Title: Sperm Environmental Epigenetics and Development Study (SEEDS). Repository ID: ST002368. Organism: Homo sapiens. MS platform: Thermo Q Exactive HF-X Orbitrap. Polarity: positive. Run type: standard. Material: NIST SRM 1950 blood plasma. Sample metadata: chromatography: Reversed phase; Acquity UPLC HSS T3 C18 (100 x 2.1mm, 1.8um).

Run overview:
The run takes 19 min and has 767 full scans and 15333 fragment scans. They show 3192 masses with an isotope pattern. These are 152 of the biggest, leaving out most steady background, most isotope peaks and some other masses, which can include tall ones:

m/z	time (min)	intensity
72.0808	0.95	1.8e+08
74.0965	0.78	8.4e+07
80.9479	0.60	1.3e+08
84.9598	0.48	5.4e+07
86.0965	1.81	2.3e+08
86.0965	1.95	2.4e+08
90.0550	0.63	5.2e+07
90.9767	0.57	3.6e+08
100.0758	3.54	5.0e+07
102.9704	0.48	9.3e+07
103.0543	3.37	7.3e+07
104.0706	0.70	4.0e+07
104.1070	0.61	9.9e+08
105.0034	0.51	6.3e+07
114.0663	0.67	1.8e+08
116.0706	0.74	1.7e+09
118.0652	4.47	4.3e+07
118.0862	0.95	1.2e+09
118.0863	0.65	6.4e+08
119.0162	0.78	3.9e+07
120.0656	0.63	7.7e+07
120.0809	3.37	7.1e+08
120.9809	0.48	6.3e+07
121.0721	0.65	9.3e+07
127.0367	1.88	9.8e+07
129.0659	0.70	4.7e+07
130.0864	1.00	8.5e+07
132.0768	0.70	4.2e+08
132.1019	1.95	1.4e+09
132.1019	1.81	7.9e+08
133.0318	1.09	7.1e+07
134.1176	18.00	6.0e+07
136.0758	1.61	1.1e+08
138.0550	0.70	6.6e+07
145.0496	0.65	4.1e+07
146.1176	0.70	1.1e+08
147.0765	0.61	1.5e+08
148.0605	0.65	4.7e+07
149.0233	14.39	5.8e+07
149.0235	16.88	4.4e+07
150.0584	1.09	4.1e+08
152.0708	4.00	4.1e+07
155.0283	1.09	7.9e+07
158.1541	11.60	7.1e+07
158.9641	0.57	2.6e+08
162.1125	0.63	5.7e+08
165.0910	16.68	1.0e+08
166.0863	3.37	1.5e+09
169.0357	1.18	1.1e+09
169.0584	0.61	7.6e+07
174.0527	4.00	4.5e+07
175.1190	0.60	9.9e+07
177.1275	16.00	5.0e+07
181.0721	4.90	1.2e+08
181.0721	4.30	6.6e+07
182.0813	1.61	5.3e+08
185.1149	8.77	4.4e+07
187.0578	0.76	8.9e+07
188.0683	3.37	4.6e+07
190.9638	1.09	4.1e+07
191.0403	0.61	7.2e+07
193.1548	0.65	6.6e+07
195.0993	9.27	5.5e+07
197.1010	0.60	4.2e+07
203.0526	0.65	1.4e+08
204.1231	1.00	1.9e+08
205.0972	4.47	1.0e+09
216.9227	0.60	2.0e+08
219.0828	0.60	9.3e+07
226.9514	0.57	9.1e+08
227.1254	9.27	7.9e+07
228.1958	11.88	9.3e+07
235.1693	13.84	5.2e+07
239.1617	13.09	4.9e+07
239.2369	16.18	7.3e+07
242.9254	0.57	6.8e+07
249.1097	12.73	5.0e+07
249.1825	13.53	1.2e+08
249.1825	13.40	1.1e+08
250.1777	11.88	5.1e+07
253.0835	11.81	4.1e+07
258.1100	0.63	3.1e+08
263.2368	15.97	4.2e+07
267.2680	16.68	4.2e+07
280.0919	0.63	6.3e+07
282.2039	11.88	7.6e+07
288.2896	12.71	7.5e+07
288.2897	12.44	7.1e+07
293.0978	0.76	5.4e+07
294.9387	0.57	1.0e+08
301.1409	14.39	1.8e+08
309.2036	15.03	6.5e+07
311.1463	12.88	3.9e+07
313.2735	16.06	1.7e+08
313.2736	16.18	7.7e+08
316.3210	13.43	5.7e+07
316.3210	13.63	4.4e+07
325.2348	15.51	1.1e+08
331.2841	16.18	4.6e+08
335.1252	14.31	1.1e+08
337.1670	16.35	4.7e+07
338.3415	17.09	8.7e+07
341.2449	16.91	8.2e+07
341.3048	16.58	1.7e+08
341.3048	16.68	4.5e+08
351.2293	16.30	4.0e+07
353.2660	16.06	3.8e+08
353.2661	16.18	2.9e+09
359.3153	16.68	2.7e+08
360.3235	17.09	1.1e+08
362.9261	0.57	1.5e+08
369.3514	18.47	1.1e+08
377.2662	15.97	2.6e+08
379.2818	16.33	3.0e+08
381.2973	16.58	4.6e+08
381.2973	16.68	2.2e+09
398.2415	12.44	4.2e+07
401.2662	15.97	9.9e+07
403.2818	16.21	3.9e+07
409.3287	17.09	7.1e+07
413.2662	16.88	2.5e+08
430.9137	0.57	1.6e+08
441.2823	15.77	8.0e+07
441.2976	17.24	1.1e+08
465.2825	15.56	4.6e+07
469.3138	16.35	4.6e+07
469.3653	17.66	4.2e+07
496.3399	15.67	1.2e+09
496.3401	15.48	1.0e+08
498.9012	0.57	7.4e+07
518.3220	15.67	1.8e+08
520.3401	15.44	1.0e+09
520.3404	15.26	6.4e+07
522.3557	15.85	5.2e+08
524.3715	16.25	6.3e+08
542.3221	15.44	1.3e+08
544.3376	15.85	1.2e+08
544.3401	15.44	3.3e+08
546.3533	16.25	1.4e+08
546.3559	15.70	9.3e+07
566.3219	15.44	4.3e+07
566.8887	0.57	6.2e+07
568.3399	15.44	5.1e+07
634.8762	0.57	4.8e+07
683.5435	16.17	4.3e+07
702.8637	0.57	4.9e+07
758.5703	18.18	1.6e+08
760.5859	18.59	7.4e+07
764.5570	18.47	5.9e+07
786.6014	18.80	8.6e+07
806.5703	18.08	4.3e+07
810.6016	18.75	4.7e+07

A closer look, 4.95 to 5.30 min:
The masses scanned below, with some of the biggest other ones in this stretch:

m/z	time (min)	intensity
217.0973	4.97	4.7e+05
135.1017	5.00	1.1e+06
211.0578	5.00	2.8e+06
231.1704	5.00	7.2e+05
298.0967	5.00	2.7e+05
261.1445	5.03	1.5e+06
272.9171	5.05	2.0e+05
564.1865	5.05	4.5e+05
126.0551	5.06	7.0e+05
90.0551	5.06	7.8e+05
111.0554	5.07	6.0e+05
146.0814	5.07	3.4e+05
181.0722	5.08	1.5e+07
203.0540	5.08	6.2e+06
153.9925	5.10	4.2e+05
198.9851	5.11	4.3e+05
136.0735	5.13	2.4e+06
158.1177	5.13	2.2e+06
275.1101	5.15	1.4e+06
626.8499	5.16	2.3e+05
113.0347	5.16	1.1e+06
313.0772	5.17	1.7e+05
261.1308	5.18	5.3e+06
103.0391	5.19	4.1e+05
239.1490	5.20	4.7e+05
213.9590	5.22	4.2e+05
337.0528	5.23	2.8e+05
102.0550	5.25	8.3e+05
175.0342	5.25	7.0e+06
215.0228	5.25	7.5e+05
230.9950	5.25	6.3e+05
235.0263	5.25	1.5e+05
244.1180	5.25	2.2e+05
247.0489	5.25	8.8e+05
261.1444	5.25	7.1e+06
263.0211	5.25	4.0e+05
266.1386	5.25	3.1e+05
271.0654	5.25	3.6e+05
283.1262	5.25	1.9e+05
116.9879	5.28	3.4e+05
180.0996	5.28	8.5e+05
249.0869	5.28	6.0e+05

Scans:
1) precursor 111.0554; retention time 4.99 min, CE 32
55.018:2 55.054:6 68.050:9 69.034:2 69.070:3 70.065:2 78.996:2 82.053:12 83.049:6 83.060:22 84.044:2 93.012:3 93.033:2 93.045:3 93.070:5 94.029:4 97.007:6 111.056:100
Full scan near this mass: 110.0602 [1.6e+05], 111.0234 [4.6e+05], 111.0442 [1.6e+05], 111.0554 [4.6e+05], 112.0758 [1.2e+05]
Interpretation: Ion C5H7N2O+, likely [M+H]+ of C5H6N2O; structure open. The spectrum may be mixed.
Ranked candidates for C5H6N2O [M+H]+:
- Imidazole-4-acetaldehyde, O=CCc1c[nH]cn1, p=0.44
- other, p=0.56
Annotated peaks:
- 55.018: C3H3O+
- 55.054: C4H7+
- 68.050: C4H6N+
- 69.034: C4H5O+
- 83.060: C4H7N2+
- 84.044: C4H6NO+
- 93.045: C5H5N2+
- 94.029: C5H4NO+
- 111.056: C5H7N2O+ (precursor)

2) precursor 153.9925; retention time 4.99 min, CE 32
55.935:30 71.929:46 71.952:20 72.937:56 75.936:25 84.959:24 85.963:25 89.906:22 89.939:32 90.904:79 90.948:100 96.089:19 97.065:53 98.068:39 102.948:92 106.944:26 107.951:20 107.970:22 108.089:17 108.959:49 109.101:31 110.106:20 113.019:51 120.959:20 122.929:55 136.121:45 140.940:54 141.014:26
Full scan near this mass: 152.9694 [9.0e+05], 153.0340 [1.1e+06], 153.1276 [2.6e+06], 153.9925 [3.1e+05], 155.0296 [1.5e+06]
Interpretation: Likely inorganic or metal-containing ion. The spectrum may be mixed.

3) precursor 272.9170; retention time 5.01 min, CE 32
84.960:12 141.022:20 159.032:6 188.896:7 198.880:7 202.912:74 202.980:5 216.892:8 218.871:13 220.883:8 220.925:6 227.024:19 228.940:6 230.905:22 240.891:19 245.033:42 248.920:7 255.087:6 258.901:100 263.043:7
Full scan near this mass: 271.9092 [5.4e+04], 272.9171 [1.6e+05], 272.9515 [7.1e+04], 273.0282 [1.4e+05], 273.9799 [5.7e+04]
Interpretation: Likely inorganic or metal-containing ion. The spectrum may be mixed.

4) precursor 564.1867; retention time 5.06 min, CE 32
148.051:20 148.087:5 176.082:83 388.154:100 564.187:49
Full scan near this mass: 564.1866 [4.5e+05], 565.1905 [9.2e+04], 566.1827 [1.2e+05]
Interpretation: Ion C25H31ClN5O8+, likely [M+H]+ of C25H30ClN5O8; structure open.
Ranked candidates for C25H30ClN5O8 [M+H]+:
- O=C(O)C1OC(Oc2ccc(N3CCN(CCCn4nc5ccccn5c4=O)CC3)cc2Cl)C(O)C(O)C1O (in silico), p=0.21
- other, p=0.79
Annotated peaks:
- 148.051: C7H6N3O+
- 148.087: C8H10N3+
- 176.082: C9H10N3O+
- 388.154: C19H23ClN5O2+
- 564.187: C25H31ClN5O8+ (precursor)

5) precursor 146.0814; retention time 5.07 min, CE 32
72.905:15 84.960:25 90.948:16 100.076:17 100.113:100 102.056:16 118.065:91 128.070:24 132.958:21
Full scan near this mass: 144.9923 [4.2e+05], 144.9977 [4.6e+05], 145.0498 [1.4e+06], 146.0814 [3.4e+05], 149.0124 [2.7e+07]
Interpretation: Tentative composition C6H12NO3+. The spectrum may be mixed.

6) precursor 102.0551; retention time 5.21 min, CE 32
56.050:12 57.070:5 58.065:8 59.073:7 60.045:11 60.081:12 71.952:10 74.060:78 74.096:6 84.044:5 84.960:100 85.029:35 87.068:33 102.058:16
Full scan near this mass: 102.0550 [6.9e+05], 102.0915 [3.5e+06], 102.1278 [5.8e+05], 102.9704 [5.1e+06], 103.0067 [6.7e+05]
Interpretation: Ion C4H8NO2+, likely [M+H]+ of C4H7NO2; structure open. The spectrum may be mixed.

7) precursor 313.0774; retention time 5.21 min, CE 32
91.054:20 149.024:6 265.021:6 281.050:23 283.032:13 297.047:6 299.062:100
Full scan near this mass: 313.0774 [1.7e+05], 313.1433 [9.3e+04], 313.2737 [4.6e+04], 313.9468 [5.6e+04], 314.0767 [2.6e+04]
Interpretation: Precursor loses CH4O to 281.050. Low-mass fragments fit 91.054 C7H7+.

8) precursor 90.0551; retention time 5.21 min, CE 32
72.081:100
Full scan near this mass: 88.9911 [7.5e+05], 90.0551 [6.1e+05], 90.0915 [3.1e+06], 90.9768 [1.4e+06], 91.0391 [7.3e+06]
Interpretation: Tentative composition C3H8NO2+. Some main peaks are unassigned, so the spectrum may be mixed. The spectrum may be mixed.

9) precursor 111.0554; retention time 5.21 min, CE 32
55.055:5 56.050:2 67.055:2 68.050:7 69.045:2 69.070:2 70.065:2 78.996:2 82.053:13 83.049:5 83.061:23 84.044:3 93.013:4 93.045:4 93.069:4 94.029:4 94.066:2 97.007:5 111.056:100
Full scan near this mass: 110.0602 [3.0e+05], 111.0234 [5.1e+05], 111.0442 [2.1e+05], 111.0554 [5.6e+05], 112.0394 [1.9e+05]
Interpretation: Ion C5H7N2O+, likely [M+H]+ of C5H6N2O; structure open. The spectrum may be mixed.
Ranked candidates for C5H6N2O [M+H]+:
- Imidazole-4-acetaldehyde, O=CCc1c[nH]cn1, p=0.25
- other, p=0.75
Annotated peaks:
- 55.055: C4H7+
- 56.050: C3H6N+
- 68.050: C4H6N+
- 69.045: C3H5N2+
- 83.061: C4H7N2+
- 84.044: C4H6NO+
- 93.045: C5H5N2+
- 94.029: C5H4NO+
- 111.056: C5H7N2O+ (precursor)

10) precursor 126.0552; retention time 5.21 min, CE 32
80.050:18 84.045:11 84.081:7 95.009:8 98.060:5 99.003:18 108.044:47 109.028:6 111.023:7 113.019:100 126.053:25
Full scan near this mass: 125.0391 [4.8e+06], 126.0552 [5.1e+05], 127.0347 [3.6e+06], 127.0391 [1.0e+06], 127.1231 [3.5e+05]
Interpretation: Tentative composition C6H8NO2+. Some main peaks are unassigned, so the spectrum may be mixed. The spectrum may be mixed.

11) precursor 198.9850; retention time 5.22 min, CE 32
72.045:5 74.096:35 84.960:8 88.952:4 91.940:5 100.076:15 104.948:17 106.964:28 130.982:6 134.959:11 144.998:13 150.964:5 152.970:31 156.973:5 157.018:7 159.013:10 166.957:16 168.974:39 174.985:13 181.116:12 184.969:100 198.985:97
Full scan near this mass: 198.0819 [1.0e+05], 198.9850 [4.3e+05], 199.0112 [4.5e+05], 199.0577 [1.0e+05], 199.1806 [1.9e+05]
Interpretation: Likely inorganic or metal-containing ion. The spectrum may be mixed.

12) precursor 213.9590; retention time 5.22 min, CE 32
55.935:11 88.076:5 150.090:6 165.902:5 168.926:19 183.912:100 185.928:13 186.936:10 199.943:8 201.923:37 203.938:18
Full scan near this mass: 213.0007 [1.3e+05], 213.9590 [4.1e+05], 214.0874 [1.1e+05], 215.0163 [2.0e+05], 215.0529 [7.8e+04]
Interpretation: Likely inorganic or metal-containing ion.

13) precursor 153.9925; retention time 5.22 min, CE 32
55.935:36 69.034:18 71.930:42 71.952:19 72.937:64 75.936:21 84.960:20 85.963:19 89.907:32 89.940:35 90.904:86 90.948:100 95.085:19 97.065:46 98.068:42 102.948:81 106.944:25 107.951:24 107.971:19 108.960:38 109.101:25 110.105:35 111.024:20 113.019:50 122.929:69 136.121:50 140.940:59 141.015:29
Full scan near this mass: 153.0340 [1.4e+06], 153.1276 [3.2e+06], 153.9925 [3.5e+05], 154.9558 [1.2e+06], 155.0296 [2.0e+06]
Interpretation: Likely inorganic or metal-containing ion. The spectrum may be mixed.

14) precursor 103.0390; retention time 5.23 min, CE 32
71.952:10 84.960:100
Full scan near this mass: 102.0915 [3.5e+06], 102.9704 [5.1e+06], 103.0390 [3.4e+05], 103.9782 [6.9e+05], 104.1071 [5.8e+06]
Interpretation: Ion C4H7O3+, likely [M+H]+ of C4H6O3; structure open. Some main peaks are unassigned, so the spectrum may be mixed. The spectrum may be mixed.

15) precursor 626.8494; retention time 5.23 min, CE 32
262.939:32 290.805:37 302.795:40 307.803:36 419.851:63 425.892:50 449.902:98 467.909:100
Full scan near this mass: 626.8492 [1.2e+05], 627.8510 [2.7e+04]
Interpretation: Likely inorganic or metal-containing ion. A better scan would help confirm this.

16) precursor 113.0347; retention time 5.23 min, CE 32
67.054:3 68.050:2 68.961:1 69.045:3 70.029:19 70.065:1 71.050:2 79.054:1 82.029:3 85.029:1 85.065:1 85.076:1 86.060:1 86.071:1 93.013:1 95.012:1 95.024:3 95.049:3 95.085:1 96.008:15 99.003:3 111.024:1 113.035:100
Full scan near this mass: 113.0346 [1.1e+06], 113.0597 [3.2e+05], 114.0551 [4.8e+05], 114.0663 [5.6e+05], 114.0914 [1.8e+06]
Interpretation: Tentatively Uracil, O=c1cc[nH]c(=O)[nH]1 (C4H4N2O2, [M+H]+). The spectrum may be mixed.
Ranked candidates for C4H4N2O2 [M+H]+:
- Uracil, O=c1cc[nH]c(=O)[nH]1, p=0.66
- other, p=0.34
Annotated peaks:
- 69.045: C3H5N2+
- 70.029: C3H4NO+
- 95.024: C4H3N2O+
- 96.008: C4H2NO2+
- 113.035: C4H5N2O2+ (precursor)

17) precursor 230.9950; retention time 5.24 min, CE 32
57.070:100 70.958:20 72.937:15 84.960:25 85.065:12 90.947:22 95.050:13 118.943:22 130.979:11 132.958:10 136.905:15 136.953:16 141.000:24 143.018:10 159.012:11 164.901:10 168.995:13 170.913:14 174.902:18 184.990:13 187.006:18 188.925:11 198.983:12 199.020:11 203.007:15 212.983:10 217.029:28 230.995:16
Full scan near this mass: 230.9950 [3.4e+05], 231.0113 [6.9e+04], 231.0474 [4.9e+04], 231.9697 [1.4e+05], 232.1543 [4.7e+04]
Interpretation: Precursor loses CO2 to 187.006, CH2O2 to 184.990. Low-mass fragments fit 95.050 C6H7O+.

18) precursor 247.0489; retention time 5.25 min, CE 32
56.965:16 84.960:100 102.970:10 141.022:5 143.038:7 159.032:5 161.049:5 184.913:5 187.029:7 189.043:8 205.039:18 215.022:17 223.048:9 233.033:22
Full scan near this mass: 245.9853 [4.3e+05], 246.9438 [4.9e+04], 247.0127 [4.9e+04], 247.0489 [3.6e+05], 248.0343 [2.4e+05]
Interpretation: Probably not a sample metabolite as such: calcium adduct ion, CaC8H15O6+.

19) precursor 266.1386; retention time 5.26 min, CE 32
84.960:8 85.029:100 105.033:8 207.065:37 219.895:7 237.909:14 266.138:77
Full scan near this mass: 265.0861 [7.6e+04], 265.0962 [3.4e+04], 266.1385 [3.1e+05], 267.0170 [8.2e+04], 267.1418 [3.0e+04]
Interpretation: The ion is C14H20NO4+.
Annotated peaks:
- 85.029: C4H5O2+
- 105.033: C7H5O+
- 207.065: C11H11O4+
- 266.138: C14H20NO4+ (precursor)

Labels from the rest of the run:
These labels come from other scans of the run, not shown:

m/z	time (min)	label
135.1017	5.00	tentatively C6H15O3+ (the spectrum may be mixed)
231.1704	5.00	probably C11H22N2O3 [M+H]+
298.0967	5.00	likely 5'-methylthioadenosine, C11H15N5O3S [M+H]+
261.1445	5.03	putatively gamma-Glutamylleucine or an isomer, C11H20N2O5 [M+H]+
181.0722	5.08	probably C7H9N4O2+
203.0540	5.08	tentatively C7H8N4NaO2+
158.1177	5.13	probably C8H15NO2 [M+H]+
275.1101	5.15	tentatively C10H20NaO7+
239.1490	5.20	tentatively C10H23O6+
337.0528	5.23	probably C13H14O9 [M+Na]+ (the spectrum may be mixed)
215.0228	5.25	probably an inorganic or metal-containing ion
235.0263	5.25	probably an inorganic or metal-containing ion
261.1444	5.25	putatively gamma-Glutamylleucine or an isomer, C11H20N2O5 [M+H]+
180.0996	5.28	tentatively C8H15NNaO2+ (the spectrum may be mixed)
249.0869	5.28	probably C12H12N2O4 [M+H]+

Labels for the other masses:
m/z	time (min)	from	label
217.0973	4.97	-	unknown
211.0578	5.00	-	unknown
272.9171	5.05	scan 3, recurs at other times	probably an inorganic or metal-containing ion (perhaps background, or a peak's tail)
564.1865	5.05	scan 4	probably C25H30ClN5O8 [M+H]+
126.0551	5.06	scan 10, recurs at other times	tentatively C6H8NO2+ (the spectrum may be mixed) (perhaps background, or a peak's tail)
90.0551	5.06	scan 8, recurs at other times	tentatively C3H8NO2+ (the spectrum may be mixed) (perhaps background, or a peak's tail)
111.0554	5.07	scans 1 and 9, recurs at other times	probably C5H6N2O [M+H]+ (the spectrum may be mixed) (perhaps background, or a peak's tail)
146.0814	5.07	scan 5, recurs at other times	tentatively C6H12NO3+ (the spectrum may be mixed) (perhaps background, or a peak's tail)
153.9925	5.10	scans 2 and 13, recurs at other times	probably an inorganic or metal-containing ion (perhaps background, or a peak's tail)
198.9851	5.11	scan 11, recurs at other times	probably an inorganic or metal-containing ion (perhaps background, or a peak's tail)
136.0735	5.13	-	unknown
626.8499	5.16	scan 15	probably an inorganic or metal-containing ion
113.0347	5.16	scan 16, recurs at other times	tentatively Uracil, C4H4N2O2 [M+H]+ (the spectrum may be mixed) (perhaps background, or a peak's tail)
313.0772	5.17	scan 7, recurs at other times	unknown (perhaps background, or a peak's tail)
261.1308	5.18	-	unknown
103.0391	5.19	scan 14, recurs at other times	probably C4H6O3 [M+H]+ (the spectrum may be mixed) (perhaps background, or a peak's tail)
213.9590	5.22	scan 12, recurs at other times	probably an inorganic or metal-containing ion (perhaps background, or a peak's tail)
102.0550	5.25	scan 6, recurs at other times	probably C4H7NO2 [M+H]+ (the spectrum may be mixed) (perhaps background, or a peak's tail)
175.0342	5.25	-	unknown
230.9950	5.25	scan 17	unknown
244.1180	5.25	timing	probably [M+H-NH3]+ of the molecule that gives 261.1444 (putatively gamma-Glutamylleucine or an isomer)
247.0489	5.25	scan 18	probably a calcium adduct ion
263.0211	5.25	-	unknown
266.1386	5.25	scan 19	C14H20NO4+
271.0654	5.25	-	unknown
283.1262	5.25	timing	probably [M+Na]+ of the molecule that gives 261.1444 (putatively gamma-Glutamylleucine or an isomer)
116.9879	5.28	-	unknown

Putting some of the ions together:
- At 5.25 min, 3 masses probably come from one molecule, putatively gamma-Glutamylleucine or an isomer (C11H20N2O5): 261.1444 [M+H]+, 283.1262 [M+Na]+ and 244.1180 [M+H-NH3]+.